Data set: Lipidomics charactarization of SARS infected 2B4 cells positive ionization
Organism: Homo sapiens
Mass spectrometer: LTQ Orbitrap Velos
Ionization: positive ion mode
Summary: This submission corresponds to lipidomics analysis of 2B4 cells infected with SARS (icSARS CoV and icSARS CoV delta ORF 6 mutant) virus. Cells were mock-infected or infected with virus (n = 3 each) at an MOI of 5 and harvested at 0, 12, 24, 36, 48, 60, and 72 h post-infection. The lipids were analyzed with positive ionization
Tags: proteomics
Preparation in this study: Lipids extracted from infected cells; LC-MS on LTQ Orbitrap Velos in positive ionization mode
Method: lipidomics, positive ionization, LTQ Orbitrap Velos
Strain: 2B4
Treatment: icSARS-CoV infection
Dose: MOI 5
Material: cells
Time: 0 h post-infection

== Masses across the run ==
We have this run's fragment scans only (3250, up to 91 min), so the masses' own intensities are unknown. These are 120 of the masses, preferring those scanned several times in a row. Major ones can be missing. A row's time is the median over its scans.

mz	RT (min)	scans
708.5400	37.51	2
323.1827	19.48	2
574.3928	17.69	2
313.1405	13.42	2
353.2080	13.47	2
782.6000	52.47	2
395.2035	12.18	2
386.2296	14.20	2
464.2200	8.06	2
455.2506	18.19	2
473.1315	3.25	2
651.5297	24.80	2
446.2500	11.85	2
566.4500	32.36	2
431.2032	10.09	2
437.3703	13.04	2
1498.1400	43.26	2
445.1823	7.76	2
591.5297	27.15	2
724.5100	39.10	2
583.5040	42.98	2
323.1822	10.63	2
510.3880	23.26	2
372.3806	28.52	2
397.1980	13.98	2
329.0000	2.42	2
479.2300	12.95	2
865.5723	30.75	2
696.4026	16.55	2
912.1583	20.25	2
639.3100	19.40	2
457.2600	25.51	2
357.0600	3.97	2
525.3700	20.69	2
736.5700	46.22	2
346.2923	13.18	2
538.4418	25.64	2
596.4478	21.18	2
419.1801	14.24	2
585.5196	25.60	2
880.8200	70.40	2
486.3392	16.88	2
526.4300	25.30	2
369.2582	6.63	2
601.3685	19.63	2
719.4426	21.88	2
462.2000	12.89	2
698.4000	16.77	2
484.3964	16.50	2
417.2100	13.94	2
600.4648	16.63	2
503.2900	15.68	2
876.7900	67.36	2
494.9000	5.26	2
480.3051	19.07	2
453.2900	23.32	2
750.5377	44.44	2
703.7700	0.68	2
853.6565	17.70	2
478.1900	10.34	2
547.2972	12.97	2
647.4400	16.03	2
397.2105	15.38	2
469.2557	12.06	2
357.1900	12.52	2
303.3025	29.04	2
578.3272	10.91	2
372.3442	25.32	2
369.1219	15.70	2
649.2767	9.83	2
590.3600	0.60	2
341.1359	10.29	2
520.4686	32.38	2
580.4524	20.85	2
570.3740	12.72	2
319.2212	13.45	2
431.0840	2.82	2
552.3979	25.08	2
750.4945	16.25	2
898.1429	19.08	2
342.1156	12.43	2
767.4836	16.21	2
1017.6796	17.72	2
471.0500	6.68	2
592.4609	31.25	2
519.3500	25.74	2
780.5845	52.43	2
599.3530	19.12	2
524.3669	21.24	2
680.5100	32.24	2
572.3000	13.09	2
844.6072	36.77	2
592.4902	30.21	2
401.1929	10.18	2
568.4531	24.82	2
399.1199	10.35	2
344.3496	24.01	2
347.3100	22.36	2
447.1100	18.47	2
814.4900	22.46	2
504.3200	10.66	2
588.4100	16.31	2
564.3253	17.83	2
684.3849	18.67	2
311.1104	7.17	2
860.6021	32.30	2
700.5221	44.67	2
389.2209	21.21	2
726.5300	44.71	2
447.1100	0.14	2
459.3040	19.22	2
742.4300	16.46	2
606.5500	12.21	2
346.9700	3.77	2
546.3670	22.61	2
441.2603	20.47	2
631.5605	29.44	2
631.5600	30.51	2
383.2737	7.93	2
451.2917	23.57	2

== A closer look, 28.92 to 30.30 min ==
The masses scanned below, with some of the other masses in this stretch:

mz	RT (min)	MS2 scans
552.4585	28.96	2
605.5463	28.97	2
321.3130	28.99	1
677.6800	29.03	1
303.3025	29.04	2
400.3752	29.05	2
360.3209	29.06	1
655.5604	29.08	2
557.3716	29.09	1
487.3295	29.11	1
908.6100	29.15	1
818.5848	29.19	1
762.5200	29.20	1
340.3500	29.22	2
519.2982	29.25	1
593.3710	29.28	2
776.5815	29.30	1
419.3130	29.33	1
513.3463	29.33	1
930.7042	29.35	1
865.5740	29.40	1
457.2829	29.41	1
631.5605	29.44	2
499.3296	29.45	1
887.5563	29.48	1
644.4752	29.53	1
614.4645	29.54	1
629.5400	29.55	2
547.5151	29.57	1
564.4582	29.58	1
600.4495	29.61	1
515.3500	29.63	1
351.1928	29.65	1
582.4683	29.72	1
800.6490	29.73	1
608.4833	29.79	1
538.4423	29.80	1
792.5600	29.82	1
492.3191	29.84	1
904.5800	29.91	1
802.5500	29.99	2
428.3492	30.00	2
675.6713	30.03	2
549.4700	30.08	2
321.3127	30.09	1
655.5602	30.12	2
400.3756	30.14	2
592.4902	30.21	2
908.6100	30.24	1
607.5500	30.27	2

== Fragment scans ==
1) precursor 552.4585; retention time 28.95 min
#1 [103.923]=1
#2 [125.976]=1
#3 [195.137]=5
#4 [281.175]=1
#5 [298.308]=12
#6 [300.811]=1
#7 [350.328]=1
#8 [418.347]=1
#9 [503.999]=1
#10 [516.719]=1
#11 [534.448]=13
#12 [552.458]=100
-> Tentative composition C33H62NO5+. This scan alone may not settle the call. Confidence 0.74.
Fragment ions:
  m/z 195.137 C12H19O2+
  m/z 298.308 C19H40NO+
  m/z 534.448 C33H60NO4+ loss of H2O
  m/z 552.458 C33H62NO5+ (precursor)

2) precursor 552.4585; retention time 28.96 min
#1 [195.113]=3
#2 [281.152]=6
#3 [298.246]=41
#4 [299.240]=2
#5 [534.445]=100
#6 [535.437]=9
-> Tentative composition C33H62NO5+. This scan alone may not settle the call. Confidence 0.75.
Fragment ions:
  m/z 534.445 C33H60NO4+ loss of H2O

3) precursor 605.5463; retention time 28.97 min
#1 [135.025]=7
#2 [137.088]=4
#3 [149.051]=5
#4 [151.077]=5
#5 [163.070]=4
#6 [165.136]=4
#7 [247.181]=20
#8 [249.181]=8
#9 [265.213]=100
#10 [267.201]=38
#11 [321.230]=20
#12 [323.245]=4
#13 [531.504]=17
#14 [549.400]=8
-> Likely formula C39H74O5 ([M+H-H2O]+, ion C39H73O4+). Confidence 0.88. Likely class: Glycerolipids. This scan alone may not settle the call.
Fragment ions:
  m/z 265.213 C17H29O2+

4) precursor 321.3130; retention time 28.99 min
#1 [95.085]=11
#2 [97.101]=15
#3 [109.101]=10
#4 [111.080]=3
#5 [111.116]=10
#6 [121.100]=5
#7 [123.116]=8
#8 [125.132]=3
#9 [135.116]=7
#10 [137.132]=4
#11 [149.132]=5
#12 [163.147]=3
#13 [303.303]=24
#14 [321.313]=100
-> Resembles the [M+H-H2O]+ spectrum of Lactobacillic acid (CCCCCCC1CC1CCCCCCCCCC(=O)O, m/z 279.2682); the precursor differs by +C3H6. (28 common, 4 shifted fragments) Ion formula C22H41O+.
Fragment ions:
  m/z 95.085 C7H11+
  m/z 97.101 C7H13+
  m/z 109.101 C8H13+
  m/z 111.080 C7H11O+
  m/z 111.116 C8H15+
  m/z 121.100 C9H13+
  m/z 123.116 C9H15+
  m/z 125.132 C9H17+
  m/z 135.116 C10H15+
  m/z 137.132 C10H17+
  m/z 149.132 C11H17+
  m/z 163.147 C12H19+
  m/z 303.303 C22H39+ loss of H2O
  m/z 321.313 C22H41O+ (precursor)

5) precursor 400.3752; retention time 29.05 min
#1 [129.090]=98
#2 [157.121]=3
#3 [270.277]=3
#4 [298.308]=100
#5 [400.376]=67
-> Tentative composition C24H50NO3+. Confidence 0.71.
Fragment ions:
  m/z 129.090 C7H13O2+
  m/z 298.308 C19H40NO+
  m/z 400.376 C24H50NO3+ (precursor)

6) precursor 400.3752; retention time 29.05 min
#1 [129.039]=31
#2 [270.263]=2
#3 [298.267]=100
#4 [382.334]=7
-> Tentative composition C24H50NO3+. This scan alone may not settle the call. Much of the strong signal is not assigned to this ion.

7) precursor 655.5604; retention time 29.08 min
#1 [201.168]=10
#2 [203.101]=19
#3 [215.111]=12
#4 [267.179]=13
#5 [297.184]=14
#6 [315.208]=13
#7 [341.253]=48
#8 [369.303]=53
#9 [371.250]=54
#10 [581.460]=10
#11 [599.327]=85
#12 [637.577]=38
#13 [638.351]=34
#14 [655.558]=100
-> The ion is C43H75O4+. This scan alone may not settle the call. Much of the strong signal is not assigned to this ion.

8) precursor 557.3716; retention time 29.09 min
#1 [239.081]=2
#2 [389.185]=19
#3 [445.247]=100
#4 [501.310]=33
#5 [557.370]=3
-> Tentative formulas, best first: C34H54O4P+ 0.42. Precursor loses C4H8 to 501.310.

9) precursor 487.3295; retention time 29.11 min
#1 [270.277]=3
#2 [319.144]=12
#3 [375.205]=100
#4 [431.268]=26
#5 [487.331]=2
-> Likely formula C30H47O3P ([M+H]+, ion C30H48O3P+). Confidence 0.97. Likely class: Benzene and substituted derivatives.
Candidates for C30H47O3P [M+H]+, with the chance of each:
  CCP(=O)(Oc1ccc(C(C)(C)C)cc1C(C)(C)C)Oc1ccc(C(C)(C)C)cc1C(C)(C)C (in silico) 0.08
  bis(2,4-ditert-butyl-6-methylphenyl) hydrogen phosphite, Cc1cc(C(C)(C)C)cc(C(C)(C)C)c1OP(O)Oc1c(C)cc(C(C)(C)C)cc1C(C)(C)C 0.06
  bis(2,4-ditert-butylphenyl) ethyl phosphite, CCOP(Oc1ccc(C(C)(C)C)cc1C(C)(C)C)Oc1ccc(C(C)(C)C)cc1C(C)(C)C 0.04
  bis(2,6-ditert-butyl-4-methylphenyl) hydrogen phosphite, Cc1cc(C(C)(C)C)c(OP(O)Oc2c(C(C)(C)C)cc(C)cc2C(C)(C)C)c(C(C)(C)C)c1 0.04
  something else 0.78
Fragment ions:
  m/z 319.144 C18H24O3P+
  m/z 375.205 C22H32O3P+
  m/z 431.268 C26H40O3P+ loss of C4H8
  m/z 487.331 C30H48O3P+ (precursor)

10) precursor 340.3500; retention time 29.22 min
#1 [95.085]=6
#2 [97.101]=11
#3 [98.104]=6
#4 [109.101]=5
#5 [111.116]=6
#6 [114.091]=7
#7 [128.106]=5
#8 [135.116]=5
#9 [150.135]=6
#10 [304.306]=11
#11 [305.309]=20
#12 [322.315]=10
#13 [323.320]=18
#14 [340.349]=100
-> By mass alone: 135.116 C10H15+, 128.106 C7H14NO+, 114.091 C6H12NO+, 111.116 C8H15+, 109.101 C8H13+, 97.101 C7H13+, 95.085 C7H11+.

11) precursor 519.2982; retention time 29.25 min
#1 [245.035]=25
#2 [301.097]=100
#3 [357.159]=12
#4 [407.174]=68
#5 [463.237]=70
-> Tentative formulas, best first: C33H44O3P+ 0.30. Precursor loses C4H8 to 463.237.

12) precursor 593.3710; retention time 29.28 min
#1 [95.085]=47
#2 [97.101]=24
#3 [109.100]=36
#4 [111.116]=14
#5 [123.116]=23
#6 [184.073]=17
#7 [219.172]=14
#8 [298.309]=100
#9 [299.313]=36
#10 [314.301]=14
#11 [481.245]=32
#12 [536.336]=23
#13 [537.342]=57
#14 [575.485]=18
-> By mass alone: 123.116 C9H15+, 111.116 C8H15+, 109.100 C8H13+, 97.101 C7H13+, 95.085 C7H11+.

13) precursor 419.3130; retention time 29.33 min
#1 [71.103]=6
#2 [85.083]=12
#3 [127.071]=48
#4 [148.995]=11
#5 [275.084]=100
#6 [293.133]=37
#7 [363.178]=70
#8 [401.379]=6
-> Tentative composition C26H43O4+. This scan alone may not settle the call. Much of the strong signal is not assigned to this ion.

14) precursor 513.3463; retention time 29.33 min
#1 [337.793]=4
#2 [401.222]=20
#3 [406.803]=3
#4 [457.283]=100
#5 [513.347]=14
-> Tentative composition C32H50O3P+. Confidence 0.72.
Candidates for C32H49O3P [M+H]+, with the chance of each:
  CC(C)COp1oc2c(C(C)(C)C)cc(C(C)(C)C)cc2c2cc(C(C)(C)C)cc(C(C)(C)C)c2o1 0.12
  CCCCOp1oc2c(C(C)(C)C)cc(C(C)(C)C)cc2c2cc(C(C)(C)C)cc(C(C)(C)C)c2o1 (in silico) 0.08
  CC(C)COp1oc2c(CC(C)C)cc(CC(C)C)cc2c2cc(CC(C)C)cc(CC(C)C)c2o1 0.04
  something else 0.76
Fragment ions:
  m/z 401.222 C24H34O3P+
  m/z 457.283 C28H42O3P+ loss of C4H8
  m/z 513.347 C32H50O3P+ (precursor)

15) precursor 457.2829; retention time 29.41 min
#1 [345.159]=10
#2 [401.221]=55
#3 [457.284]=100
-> Likely formula C28H41O3P ([M+H]+, ion C28H42O3P+). Confidence 0.71.
Candidates for C28H41O3P [M+H]+, with the chance of each:
  CC(C)(C)c1cc(C(C)(C)C)c2op(O)oc3c(C(C)(C)C)cc(C(C)(C)C)cc3c2c1 0.27
  something else 0.73
Fragment ions:
  m/z 345.159 C20H26O3P+
  m/z 401.221 C24H34O3P+ loss of C4H8
  m/z 457.284 C28H42O3P+ (precursor)

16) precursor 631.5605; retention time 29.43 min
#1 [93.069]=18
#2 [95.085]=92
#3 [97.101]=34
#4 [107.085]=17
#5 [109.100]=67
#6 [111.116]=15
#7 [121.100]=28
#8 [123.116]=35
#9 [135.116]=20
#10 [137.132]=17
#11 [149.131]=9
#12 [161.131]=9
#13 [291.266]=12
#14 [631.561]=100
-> Likely formula C41H76O5 ([M+H-H2O]+, ion C41H75O4+). Confidence 0.89. Likely class: Glycerolipids.
Fragment ions:
  m/z 93.069 C7H9+
  m/z 95.085 C7H11+
  m/z 97.101 C7H13+
  m/z 107.085 C8H11+
  m/z 109.100 C8H13+
  m/z 111.116 C8H15+
  m/z 121.100 C9H13+
  m/z 123.116 C9H15+
  m/z 135.116 C10H15+
  m/z 137.132 C10H17+
  m/z 149.131 C11H17+
  m/z 161.131 C12H17+
  m/z 291.266 C20H35O+
  m/z 631.561 C41H75O4+ (precursor)

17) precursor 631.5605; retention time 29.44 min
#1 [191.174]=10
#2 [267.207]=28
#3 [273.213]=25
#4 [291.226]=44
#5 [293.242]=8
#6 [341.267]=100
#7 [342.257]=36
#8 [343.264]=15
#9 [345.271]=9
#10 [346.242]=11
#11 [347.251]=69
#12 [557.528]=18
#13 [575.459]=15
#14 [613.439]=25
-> Tentative composition C41H75O4+.

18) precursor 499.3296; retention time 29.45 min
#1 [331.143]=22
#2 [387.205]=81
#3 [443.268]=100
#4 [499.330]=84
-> Tentative composition C31H48O3P+. Confidence 0.59. Likely class: Benzene and substituted derivatives.
Fragment ions:
  m/z 331.143 C19H24O3P+
  m/z 387.205 C23H32O3P+
  m/z 443.268 C27H40O3P+ loss of C4H8
  m/z 499.330 C31H48O3P+ (precursor)

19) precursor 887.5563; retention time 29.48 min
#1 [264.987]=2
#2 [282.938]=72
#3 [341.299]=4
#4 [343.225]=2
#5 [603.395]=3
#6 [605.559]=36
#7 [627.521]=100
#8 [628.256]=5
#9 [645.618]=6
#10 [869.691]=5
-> Likely formula C45H85O13P ([M+Na]+, ion C45H85NaO13P+). Confidence 0.92. Likely class: Glycerophospholipids. This scan alone may not settle the call.

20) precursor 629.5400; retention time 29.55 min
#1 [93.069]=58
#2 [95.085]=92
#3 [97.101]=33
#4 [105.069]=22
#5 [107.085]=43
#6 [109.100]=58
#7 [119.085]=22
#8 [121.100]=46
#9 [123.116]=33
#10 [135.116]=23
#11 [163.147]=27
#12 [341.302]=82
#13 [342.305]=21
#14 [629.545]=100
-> Tentative formulas, best first: C36H73N2O6+ 0.22. By mass alone: 163.147 C12H19+, 135.116 C10H15+, 123.116 C9H15+, 121.100 C9H13+, 119.085 C9H11+, 109.100 C8H13+, 107.085 C8H11+, 105.069 C8H9+, 97.101 C7H13+, 95.085 C7H11+, 93.069 C7H9+.

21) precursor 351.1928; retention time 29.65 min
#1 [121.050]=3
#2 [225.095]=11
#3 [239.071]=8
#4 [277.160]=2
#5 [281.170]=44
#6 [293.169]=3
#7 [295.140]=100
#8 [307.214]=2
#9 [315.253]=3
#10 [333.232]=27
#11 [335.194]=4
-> The ion is C23H27O3+. This scan alone may not settle the call. Much of the strong signal is not assigned to this ion.

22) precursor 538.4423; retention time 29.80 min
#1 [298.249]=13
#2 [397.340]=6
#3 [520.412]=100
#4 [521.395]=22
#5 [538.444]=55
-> Tentative composition C32H60NO5+. This scan alone may not settle the call.

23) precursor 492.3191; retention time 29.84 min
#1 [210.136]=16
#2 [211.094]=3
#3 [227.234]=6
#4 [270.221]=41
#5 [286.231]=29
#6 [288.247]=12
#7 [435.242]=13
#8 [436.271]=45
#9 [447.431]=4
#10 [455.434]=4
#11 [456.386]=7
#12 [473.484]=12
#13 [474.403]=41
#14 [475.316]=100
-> Tentative composition C28H47NO4P+. Another ion of the same compound would help confirm this. Confidence 0.55.
Fragment ions:
  m/z 436.271 C25H41O4P+•
  m/z 475.316 C28H46NO3P+•

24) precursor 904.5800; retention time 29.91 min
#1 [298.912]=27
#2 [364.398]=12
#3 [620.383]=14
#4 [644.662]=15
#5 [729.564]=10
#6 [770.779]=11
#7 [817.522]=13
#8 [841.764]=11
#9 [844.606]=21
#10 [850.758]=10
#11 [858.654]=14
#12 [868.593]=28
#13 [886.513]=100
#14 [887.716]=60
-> Tentative composition C47H87NO13P+. This scan alone may not settle the call. Much of the strong signal is not assigned to this ion.

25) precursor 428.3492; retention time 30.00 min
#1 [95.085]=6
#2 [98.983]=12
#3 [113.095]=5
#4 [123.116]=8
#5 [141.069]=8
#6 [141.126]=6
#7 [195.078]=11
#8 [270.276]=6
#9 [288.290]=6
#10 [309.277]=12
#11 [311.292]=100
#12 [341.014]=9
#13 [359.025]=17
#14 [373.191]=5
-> Tentative composition C28H46NO2+. This scan alone may not settle the call. Confidence 0.79.
Fragment ions:
  m/z 95.085 C7H11+
  m/z 113.095 C7H13O+
  m/z 123.116 C9H15+
  m/z 141.069 C11H9+
  m/z 141.126 C9H17O+
  m/z 195.078 C14H11O+
  m/z 270.276 C17H36NO+
  m/z 309.277 C20H37O2+
  m/z 311.292 C20H39O2+

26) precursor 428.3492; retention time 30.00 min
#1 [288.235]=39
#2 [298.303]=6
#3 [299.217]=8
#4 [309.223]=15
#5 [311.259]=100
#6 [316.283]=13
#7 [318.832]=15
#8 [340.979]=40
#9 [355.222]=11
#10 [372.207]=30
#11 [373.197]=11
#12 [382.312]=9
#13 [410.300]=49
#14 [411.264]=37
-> Tentative composition C28H46NO2+. Much of the strong signal is not assigned to this ion.

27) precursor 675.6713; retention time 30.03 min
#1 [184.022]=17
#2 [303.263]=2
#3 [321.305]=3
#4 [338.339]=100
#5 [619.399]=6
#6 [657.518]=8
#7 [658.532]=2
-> Tentative composition C44H87N2O2+. Confidence 0.73.
Fragment ions:
  m/z 338.339 C22H44NO+

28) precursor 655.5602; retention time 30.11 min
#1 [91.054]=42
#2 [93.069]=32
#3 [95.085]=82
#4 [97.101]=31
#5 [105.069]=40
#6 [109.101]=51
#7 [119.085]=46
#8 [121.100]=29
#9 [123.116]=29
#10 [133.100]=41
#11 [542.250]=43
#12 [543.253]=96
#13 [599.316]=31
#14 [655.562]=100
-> The ion is C43H75O4+. Confidence 0.97. Likely class: Glycerolipids.
Fragment ions:
  m/z 91.054 C7H7+
  m/z 93.069 C7H9+
  m/z 95.085 C7H11+
  m/z 97.101 C7H13+
  m/z 105.069 C8H9+
  m/z 109.101 C8H13+
  m/z 119.085 C9H11+
  m/z 121.100 C9H13+
  m/z 123.116 C9H15+
  m/z 133.100 C10H13+
  m/z 655.562 C43H75O4+ (precursor)

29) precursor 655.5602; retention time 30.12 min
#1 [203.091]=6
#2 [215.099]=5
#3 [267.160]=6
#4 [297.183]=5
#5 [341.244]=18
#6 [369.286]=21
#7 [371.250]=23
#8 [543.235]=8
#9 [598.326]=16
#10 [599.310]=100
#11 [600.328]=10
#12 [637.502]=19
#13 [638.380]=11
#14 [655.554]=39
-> The ion is C43H75O4+. This scan alone may not settle the call. Much of the strong signal is not assigned to this ion.

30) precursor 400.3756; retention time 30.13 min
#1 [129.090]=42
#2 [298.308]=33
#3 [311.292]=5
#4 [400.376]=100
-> Tentative composition C24H50NO3+. Confidence 0.74.
Fragment ions:
  m/z 129.090 C7H13O2+
  m/z 298.308 C19H40NO+
  m/z 311.292 C20H39O2+ loss of C4H11NO
  m/z 400.376 C24H50NO3+ (precursor)

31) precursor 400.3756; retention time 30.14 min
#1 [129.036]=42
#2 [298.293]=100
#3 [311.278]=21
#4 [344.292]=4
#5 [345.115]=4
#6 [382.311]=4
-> Tentative composition C24H50NO3+. This scan alone may not settle the call. Much of the strong signal is not assigned to this ion.

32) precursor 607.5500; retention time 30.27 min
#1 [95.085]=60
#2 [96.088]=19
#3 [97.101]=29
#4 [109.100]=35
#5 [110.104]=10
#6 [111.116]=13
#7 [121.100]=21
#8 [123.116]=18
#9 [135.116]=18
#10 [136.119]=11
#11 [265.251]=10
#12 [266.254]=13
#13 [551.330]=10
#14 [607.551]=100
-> By mass alone: 135.116 C10H15+, 123.116 C9H15+, 121.100 C9H13+, 111.116 C8H15+, 109.100 C8H13+, 97.101 C7H13+, 95.085 C7H11+.

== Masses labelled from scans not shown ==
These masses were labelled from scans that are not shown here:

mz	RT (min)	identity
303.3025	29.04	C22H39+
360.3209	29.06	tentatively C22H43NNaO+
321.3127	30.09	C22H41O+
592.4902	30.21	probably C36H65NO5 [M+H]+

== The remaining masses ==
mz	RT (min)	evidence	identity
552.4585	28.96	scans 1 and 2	tentatively C33H62NO5+
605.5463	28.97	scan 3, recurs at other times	probably C39H74O5 [M+H-H2O]+ (perhaps background, or a peak's tail)
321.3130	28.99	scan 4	C22H41O+
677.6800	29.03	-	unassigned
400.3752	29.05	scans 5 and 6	tentatively C24H50NO3+
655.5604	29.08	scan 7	probably C43H75O4+ (the spectrum may be mixed)
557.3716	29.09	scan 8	unassigned
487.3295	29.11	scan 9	probably C30H47O3P [M+H]+
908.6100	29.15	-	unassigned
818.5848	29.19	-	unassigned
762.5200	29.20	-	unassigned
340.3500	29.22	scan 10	unassigned
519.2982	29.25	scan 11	unassigned
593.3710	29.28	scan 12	unassigned
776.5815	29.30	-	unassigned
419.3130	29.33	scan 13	tentatively C26H43O4+ (the spectrum may be mixed)
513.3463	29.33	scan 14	tentatively C32H50O3P+
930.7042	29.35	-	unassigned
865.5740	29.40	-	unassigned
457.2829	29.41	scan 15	probably C28H41O3P [M+H]+
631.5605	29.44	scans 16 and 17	probably C41H76O5 [M+H-H2O]+
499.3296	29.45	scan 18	tentatively C31H48O3P+
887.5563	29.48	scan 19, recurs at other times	probably C45H85O13P [M+Na]+ (perhaps background, or a peak's tail)
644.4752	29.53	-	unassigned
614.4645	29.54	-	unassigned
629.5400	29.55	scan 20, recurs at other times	unassigned (perhaps background, or a peak's tail)
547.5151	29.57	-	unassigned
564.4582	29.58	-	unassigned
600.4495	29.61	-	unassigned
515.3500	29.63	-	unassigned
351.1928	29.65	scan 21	probably C23H27O3+ (the spectrum may be mixed)
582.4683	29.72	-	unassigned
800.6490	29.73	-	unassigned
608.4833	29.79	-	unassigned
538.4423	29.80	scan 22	tentatively C32H60NO5+
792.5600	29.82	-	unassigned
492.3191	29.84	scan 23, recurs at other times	tentatively C28H47NO4P+ (perhaps background, or a peak's tail)
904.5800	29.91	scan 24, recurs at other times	tentatively C47H87NO13P+ (the spectrum may be mixed) (perhaps background, or a peak's tail)
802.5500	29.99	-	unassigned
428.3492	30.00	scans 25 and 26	tentatively C28H46NO2+
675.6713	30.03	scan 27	tentatively C44H87N2O2+
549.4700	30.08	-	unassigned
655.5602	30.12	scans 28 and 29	C43H75O4+
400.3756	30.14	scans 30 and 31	tentatively C24H50NO3+
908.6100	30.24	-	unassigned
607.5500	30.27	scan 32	unassigned